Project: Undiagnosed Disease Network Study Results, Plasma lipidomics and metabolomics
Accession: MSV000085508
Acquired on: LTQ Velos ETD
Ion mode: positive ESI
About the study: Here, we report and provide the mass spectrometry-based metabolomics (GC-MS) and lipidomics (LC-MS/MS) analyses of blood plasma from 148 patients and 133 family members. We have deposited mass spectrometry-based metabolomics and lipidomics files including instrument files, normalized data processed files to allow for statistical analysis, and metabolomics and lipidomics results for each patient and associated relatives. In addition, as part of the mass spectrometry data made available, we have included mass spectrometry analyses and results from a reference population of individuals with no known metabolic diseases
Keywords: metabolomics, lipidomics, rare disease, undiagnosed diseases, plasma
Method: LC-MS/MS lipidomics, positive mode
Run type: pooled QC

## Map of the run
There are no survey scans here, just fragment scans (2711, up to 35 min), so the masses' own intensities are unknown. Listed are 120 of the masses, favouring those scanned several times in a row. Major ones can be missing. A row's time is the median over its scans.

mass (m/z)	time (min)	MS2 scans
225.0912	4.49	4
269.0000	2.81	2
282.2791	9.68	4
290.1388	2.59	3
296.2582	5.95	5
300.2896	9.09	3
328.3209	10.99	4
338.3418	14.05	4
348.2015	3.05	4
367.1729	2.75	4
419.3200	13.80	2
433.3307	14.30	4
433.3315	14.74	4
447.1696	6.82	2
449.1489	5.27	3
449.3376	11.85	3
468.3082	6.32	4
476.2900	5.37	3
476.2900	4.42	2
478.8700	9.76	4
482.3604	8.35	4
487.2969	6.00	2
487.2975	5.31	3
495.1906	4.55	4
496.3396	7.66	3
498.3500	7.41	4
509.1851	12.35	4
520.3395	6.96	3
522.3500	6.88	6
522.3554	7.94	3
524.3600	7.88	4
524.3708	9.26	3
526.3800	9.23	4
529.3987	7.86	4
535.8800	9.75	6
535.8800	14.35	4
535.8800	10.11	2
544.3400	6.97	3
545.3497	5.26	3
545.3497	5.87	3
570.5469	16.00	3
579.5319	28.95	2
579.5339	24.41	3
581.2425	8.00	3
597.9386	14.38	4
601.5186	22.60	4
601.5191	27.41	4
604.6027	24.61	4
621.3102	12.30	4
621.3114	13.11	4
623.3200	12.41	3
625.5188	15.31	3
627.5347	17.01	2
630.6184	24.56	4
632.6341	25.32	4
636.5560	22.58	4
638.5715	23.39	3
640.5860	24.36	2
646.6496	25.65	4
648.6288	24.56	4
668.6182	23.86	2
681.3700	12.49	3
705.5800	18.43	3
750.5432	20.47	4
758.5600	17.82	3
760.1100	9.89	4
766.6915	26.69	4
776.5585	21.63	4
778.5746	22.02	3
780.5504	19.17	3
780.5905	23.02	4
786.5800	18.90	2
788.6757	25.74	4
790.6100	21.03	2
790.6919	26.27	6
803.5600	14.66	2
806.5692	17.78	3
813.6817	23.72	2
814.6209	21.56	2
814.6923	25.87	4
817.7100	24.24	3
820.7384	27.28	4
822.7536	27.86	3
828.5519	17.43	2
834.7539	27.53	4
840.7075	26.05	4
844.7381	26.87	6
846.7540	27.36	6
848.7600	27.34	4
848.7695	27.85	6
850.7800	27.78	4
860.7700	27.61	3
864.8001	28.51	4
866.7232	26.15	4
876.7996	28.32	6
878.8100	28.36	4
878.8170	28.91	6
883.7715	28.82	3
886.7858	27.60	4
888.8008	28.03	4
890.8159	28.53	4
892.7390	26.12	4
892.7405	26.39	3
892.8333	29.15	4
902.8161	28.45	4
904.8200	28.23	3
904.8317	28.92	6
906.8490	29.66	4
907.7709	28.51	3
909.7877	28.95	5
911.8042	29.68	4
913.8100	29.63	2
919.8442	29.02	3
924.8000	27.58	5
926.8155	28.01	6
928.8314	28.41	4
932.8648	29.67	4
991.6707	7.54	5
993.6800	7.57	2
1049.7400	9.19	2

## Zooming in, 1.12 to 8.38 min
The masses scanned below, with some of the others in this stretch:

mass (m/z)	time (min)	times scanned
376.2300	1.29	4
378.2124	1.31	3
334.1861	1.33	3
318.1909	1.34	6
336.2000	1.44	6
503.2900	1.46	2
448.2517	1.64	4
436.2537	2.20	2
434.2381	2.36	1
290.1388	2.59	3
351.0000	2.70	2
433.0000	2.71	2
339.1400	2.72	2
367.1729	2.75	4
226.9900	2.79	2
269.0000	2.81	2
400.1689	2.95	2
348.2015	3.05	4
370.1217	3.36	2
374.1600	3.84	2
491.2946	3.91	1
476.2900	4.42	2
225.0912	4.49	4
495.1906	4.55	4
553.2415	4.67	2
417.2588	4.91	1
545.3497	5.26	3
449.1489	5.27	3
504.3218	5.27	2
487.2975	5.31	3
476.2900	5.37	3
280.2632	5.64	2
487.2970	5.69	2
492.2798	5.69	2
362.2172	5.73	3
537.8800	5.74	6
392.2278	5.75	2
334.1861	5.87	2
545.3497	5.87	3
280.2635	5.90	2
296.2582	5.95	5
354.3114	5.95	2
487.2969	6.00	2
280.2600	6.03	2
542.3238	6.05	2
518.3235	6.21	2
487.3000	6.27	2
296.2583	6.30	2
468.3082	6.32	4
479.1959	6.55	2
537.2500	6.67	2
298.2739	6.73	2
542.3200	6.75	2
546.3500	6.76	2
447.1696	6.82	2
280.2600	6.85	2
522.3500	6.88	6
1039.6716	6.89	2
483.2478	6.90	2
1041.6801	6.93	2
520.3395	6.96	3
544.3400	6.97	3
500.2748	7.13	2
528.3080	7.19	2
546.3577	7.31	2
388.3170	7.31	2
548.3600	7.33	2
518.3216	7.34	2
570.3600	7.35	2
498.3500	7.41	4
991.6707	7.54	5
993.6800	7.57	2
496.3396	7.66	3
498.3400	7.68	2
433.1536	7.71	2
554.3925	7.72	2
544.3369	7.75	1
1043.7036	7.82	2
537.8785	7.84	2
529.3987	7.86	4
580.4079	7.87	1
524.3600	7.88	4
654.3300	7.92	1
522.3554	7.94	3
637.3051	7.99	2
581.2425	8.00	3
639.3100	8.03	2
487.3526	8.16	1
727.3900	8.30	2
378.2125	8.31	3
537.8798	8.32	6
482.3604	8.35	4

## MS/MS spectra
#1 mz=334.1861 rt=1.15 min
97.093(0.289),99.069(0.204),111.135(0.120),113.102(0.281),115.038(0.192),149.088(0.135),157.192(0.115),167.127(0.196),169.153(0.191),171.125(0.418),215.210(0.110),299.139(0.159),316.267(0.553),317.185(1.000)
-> Fragments with one fitting formula: 115.038 C5H7O3+.

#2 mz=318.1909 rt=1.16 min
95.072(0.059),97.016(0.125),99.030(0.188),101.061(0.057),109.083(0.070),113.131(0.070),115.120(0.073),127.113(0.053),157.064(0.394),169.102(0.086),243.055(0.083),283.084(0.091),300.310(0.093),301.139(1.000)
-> The ion is C15H28NO6+. This scan alone may not settle the call. Much of the strong signal is not assigned to this ion.

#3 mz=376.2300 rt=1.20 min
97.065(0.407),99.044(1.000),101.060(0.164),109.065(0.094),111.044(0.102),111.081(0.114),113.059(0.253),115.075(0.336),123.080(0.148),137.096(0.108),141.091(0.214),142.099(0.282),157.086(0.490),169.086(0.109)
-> Formula candidates: C16H35NNaO7+ 0.71. Top candidate: [M+Na]+ of C16H35NO7. If C16H35NNaO7+: fragment formulas: 157.086 C8H13O3+, 141.091 C8H13O2+, 115.075 C6H11O2+, 113.059 C6H9O2+, 99.044 C5H7O2+, 97.065 C6H9O+.

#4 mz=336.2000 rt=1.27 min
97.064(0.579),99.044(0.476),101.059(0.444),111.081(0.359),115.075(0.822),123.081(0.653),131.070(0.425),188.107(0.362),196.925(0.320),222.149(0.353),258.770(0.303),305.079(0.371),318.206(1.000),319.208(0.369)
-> Ion formula probably C15H30NO7+. This ion alone may not settle the call.

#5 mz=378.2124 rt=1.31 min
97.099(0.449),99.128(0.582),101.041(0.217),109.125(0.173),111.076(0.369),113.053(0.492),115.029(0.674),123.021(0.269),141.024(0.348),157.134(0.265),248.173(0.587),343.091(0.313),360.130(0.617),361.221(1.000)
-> Ion formula probably C17H32NO8+. This scan alone may not settle the call. Much of the strong signal is not assigned to this ion.

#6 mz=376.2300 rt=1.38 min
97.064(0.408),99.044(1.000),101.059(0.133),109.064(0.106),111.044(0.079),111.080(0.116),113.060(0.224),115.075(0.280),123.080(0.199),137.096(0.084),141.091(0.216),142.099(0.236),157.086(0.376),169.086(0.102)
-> Formula candidates: C16H35NNaO7+ 0.73. Top candidate: [M+Na]+ of C16H35NO7. If C16H35NNaO7+: assigned product ions: 99.044 C5H7O2+, 97.064 C6H9O+.

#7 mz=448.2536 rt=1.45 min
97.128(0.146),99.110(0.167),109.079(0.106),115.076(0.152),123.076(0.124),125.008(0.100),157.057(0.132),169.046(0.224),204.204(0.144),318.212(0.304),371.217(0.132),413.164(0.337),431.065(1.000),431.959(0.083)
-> No confident match or formula.

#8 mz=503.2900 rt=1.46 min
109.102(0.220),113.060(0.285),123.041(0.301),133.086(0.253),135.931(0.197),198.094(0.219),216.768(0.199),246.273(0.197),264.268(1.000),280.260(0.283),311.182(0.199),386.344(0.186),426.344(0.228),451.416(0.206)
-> Fragments with one fitting formula: 133.086 C6H13O3+, 113.060 C6H9O2+, 109.102 C8H13+. Commonly read as 133.086 (polyethylene glycol unit), though other structures fit.

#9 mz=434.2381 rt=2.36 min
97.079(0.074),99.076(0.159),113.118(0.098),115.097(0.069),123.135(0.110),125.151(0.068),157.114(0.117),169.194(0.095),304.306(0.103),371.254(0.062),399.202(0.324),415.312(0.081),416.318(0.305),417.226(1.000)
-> Precursor loses H2O + NH3 to 399.202. Ion formula probably C20H36NO9+. This scan alone may not settle the call.

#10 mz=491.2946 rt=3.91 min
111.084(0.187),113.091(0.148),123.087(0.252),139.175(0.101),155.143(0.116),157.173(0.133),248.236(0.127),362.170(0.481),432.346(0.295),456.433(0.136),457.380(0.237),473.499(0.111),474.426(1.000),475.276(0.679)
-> Fragments with one fitting formula: 155.143 C10H19O+.

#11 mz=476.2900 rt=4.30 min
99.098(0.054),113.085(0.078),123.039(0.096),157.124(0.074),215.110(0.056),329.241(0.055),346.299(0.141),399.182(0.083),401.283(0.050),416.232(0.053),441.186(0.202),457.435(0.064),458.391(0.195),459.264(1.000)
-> Precursor loses NH3 to 459.264. Ion formula probably C29H38N3O3+.

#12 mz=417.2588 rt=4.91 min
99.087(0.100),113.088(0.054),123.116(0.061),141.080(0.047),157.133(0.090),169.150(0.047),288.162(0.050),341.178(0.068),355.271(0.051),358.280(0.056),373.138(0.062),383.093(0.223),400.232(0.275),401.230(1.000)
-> Precursor loses NH3 to 400.232. Formula candidates: C20H37N2O7+ 0.65. If C20H37N2O7+: peaks explained: 401.230 C19H33N2O7+, 400.232 C20H34NO7+.

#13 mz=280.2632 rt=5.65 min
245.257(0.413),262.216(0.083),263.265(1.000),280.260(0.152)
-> The ion is C18H34NO+. This scan alone may not settle the call. Much of the strong signal is not assigned to this ion.

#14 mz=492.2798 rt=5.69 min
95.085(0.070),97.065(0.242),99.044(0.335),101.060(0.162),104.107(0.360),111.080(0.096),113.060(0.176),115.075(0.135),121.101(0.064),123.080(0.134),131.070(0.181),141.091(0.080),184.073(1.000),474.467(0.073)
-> Fragments with one fitting formula: 131.070 C6H11O3+, 113.060 C6H9O2+, 104.107 C5H14NO+, 101.060 C5H9O2+, 97.065 C6H9O+. Commonly read as 104.107 (choline), though other structures fit.

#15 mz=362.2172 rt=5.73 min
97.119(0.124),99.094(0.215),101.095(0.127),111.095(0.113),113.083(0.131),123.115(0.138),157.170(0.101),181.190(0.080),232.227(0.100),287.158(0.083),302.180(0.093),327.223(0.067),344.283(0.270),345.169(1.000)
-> The ion is C17H32NO7+. This scan alone may not settle the call.

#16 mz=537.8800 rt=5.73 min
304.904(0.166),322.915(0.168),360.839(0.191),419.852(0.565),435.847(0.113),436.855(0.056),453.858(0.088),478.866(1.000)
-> Likely inorganic or metal-containing ion.

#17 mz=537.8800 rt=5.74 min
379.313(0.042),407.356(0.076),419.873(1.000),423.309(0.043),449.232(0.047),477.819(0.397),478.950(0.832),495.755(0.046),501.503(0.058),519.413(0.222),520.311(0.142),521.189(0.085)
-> Likely inorganic or metal-containing ion. This scan alone may not settle the call.

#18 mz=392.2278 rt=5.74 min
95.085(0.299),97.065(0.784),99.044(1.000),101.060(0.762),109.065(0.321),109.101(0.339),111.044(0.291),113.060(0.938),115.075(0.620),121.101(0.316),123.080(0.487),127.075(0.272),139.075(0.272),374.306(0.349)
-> Ion formula probably C18H34NO8+.

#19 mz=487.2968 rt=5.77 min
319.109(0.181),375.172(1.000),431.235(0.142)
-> Precursor loses C4H8 to 431.235. Assigned ions: 431.235 C25H36O4P+, 375.172 C21H28O4P+, 319.109 C17H20O4P+. [M+H]+ of C29H43O4P; best candidate, uncertain: CC(C)(C)c1cc2c(c(C(C)(C)C)c1)OP(=O)(O)Oc1c(cc(C(C)(C)C)cc1C(C)(C)C)C2.
Possible structures for C29H43O4P [M+H]+ (probability):
  CC(C)(C)c1cc2c(c(C(C)(C)C)c1)OP(=O)(O)Oc1c(cc(C(C)(C)C)cc1C(C)(C)C)C2 (53%)
  CC(C)(C)c1ccc2c(C(C)(C)C)c1Cc1c(C(C)(C)C)ccc(c1C(C)(C)C)OP(=O)(O)O2 (4%)
  COP1(=O)Oc2c(cc(C(C)(C)C)cc2C(C)(C)C)-c2cc(C(C)(C)C)cc(C(C)(C)C)c2O1 (4%)
  CC(C)(C)c1cc2c(c(C(C)(C)C)c1)Cc1c(cc(C(C)(C)C)cc1C(C)(C)C)OP(=O)(O)O2 (4%)
  other (35%)

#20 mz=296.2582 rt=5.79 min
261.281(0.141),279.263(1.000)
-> Ion formula probably C18H34NO2+. Much of the strong signal is not assigned to this ion.

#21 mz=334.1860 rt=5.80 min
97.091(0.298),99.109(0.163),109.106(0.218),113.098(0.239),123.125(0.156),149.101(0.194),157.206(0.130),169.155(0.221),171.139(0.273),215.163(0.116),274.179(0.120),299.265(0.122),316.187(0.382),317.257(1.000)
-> Ion formula probably C15H28NO7+. This scan alone may not settle the call.

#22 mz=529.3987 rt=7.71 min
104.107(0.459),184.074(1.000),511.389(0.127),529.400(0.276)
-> Precursor loses H2O to 511.389. Fragments with one fitting formula: 104.107 C5H14NO+. Commonly read as 104.107 (choline), though other structures fit. Formula candidates: C32H53N2O4+ 0.73; C25H58N2O7P+ 0.24. Top candidate: [M+H]+ of C32H52N2O4.

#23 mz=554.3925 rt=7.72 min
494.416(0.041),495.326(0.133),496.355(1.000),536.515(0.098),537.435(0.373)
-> Ion formula probably C26H57N3O7P+. This scan alone may not settle the call.

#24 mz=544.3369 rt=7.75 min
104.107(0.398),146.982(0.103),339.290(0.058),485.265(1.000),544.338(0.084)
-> Assigned ions: 485.265 C23H43NaO7P+, 339.290 C21H39O3+, 146.982 C2H5NaO4P+, 104.107 C5H14NO+. [M+Na]+ of LPC 18:1, C26H52NO7P; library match, given at the level the spectrum supports.

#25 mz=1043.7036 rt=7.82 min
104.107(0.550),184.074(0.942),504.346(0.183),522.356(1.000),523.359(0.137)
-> Appears at about the same time as scan 24, and together they fit one molecule, C26H52NO7P, as [M+Na]+ there and [2M+H]+ here. That would make the ion C52H105N2O14P2+.

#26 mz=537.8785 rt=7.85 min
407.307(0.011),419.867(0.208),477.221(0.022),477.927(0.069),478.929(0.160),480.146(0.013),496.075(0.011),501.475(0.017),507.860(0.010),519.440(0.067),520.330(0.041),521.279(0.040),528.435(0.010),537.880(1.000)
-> Likely inorganic or metal-containing ion. This scan alone may not settle the call.

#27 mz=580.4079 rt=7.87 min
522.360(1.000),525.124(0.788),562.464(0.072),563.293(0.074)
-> Ion formula probably C28H59N3O7P+. This scan alone may not settle the call.

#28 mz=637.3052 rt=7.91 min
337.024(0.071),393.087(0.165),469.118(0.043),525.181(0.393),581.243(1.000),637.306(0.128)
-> Precursor loses C4H8 to 581.243. Ion formula probably C33H51O8P2+. This ion alone may not settle the call.

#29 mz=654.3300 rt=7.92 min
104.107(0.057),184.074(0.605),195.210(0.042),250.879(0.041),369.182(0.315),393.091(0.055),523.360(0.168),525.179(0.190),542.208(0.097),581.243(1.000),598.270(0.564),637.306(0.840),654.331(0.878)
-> Precursor loses C4H8 to 598.270. Ion formula probably C33H54NO8P2+. This scan alone may not settle the call.

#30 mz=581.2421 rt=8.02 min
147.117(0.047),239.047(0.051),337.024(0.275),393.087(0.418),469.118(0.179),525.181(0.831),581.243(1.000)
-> Precursor loses C4H8 to 525.181. Fragments with one fitting formula: 147.117 C11H15+. Formula candidates: C29H43O8P2+ 0.27.

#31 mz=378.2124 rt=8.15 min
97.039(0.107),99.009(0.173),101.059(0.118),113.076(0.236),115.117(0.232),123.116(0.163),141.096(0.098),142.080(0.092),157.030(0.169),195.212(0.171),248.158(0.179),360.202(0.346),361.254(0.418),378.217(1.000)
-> Precursor loses H2O to 360.202. Fragments with one fitting formula: 97.039 C4H5N2O+.

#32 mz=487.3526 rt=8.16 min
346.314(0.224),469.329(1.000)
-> Ion formula probably C29H47N2O4+. This scan alone may not settle the call. Much of the strong signal is not assigned to this ion.

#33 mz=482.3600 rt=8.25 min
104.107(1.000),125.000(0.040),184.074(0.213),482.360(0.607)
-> Likely the lipid LPC O-16:0 (C24H52NO6P, [M+H]+).

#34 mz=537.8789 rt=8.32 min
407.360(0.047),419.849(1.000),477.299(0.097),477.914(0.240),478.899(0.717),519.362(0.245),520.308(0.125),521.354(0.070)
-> Likely inorganic or metal-containing ion. This scan alone may not settle the call.

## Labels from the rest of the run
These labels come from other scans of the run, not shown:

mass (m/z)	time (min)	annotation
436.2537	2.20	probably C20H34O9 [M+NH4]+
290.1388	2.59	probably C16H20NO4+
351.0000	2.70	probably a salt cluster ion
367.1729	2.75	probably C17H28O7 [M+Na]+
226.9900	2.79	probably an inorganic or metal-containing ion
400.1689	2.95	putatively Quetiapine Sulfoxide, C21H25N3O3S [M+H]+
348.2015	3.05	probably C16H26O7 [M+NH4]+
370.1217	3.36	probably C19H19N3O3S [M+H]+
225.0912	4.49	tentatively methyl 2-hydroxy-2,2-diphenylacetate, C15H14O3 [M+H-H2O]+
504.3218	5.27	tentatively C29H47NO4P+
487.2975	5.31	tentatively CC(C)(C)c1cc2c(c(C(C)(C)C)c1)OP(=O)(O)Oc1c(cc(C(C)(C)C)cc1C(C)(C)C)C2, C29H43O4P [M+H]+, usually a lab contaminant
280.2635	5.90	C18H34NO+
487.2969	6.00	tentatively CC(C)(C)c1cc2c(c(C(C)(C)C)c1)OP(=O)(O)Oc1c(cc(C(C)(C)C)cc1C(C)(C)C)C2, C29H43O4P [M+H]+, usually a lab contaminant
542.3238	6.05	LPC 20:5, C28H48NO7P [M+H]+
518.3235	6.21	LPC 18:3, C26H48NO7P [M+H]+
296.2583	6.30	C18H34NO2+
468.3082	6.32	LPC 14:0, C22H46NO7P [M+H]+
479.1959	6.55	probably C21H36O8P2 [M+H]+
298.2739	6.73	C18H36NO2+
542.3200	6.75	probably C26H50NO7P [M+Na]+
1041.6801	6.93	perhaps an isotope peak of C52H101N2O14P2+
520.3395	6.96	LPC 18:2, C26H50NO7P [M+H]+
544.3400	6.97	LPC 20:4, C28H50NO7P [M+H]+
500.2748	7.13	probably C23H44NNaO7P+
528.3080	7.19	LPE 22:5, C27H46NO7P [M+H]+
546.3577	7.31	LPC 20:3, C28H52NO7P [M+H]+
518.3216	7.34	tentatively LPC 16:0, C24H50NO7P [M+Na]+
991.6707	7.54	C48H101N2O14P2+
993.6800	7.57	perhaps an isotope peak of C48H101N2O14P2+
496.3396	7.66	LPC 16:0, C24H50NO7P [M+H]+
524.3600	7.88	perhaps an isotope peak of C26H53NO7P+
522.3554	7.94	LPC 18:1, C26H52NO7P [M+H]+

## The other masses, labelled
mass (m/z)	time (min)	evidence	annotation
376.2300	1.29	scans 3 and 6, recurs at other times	unlabelled (perhaps background, or a peak's tail)
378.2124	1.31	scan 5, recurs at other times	tentatively C17H32NO8+ (the spectrum may be mixed) (perhaps background, or a peak's tail)
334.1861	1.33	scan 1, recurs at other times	unlabelled (perhaps background, or a peak's tail)
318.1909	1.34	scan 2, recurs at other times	probably C15H28NO6+ (the spectrum may be mixed) (perhaps background, or a peak's tail)
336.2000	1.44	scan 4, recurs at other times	tentatively C15H30NO7+ (perhaps background, or a peak's tail)
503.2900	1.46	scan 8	unlabelled
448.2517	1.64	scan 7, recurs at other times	unlabelled (perhaps background, or a peak's tail)
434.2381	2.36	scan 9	tentatively C20H36NO9+
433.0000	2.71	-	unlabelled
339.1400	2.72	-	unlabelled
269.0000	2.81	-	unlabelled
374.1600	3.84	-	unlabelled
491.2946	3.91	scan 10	unlabelled
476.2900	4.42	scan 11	tentatively C29H38N3O3+
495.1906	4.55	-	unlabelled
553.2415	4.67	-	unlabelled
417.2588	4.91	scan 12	unlabelled
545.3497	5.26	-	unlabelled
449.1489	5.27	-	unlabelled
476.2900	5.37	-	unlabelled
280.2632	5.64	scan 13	probably C18H34NO+ (the spectrum may be mixed)
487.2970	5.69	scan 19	tentatively CC(C)(C)c1cc2c(c(C(C)(C)C)c1)OP(=O)(O)Oc1c(cc(C(C)(C)C)cc1C(C)(C)C)C2, C29H43O4P [M+H]+, usually a lab contaminant
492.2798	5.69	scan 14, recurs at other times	unlabelled (perhaps background, or a peak's tail)
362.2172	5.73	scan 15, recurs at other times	probably C17H32NO7+ (perhaps background, or a peak's tail)
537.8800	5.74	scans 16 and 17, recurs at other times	probably an inorganic or metal-containing ion (perhaps background, or a peak's tail)
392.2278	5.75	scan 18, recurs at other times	tentatively C18H34NO8+ (perhaps background, or a peak's tail)
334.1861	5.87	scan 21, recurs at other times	tentatively C15H28NO7+ (perhaps background, or a peak's tail)
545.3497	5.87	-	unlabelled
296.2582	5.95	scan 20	tentatively C18H34NO2+ (the spectrum may be mixed)
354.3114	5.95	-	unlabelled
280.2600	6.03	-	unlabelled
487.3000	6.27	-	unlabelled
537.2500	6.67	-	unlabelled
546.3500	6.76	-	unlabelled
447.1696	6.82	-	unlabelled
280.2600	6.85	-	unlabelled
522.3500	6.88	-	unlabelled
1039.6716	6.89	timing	probably [2M+H]+ of the molecule that gives 520.3395 (LPC 18:2)
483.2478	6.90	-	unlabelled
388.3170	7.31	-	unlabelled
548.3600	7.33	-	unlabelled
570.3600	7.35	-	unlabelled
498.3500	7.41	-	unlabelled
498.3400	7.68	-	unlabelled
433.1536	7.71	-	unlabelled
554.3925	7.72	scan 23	tentatively C26H57N3O7P+
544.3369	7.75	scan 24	putatively LPC 18:1, C26H52NO7P [M+Na]+
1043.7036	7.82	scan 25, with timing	probably [2M+H]+ of the molecule that gives 544.3369 (putatively LPC 18:1)
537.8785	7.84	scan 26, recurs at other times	probably an inorganic or metal-containing ion (perhaps background, or a peak's tail)
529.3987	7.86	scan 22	unlabelled
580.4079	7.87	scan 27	tentatively C28H59N3O7P+
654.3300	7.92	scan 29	tentatively C33H54NO8P2+
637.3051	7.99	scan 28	tentatively C33H51O8P2+
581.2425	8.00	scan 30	unlabelled
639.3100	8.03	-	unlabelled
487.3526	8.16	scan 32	tentatively C29H47N2O4+ (the spectrum may be mixed)
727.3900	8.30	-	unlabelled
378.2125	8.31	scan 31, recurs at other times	unlabelled (perhaps background, or a peak's tail)
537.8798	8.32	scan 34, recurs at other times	probably an inorganic or metal-containing ion (perhaps background, or a peak's tail)
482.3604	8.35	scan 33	likely LPC O-16:0, C24H52NO6P [M+H]+

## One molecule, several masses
- At 6.96 min, 2 masses probably come from one molecule, LPC 18:2 (C26H50NO7P): 520.3395 [M+H]+ and 1039.6716 [2M+H]+.
- At 7.75 min, 2 masses probably come from one molecule, putatively LPC 18:1 (C26H52NO7P): 544.3369 [M+Na]+ and 1043.7036 [2M+H]+.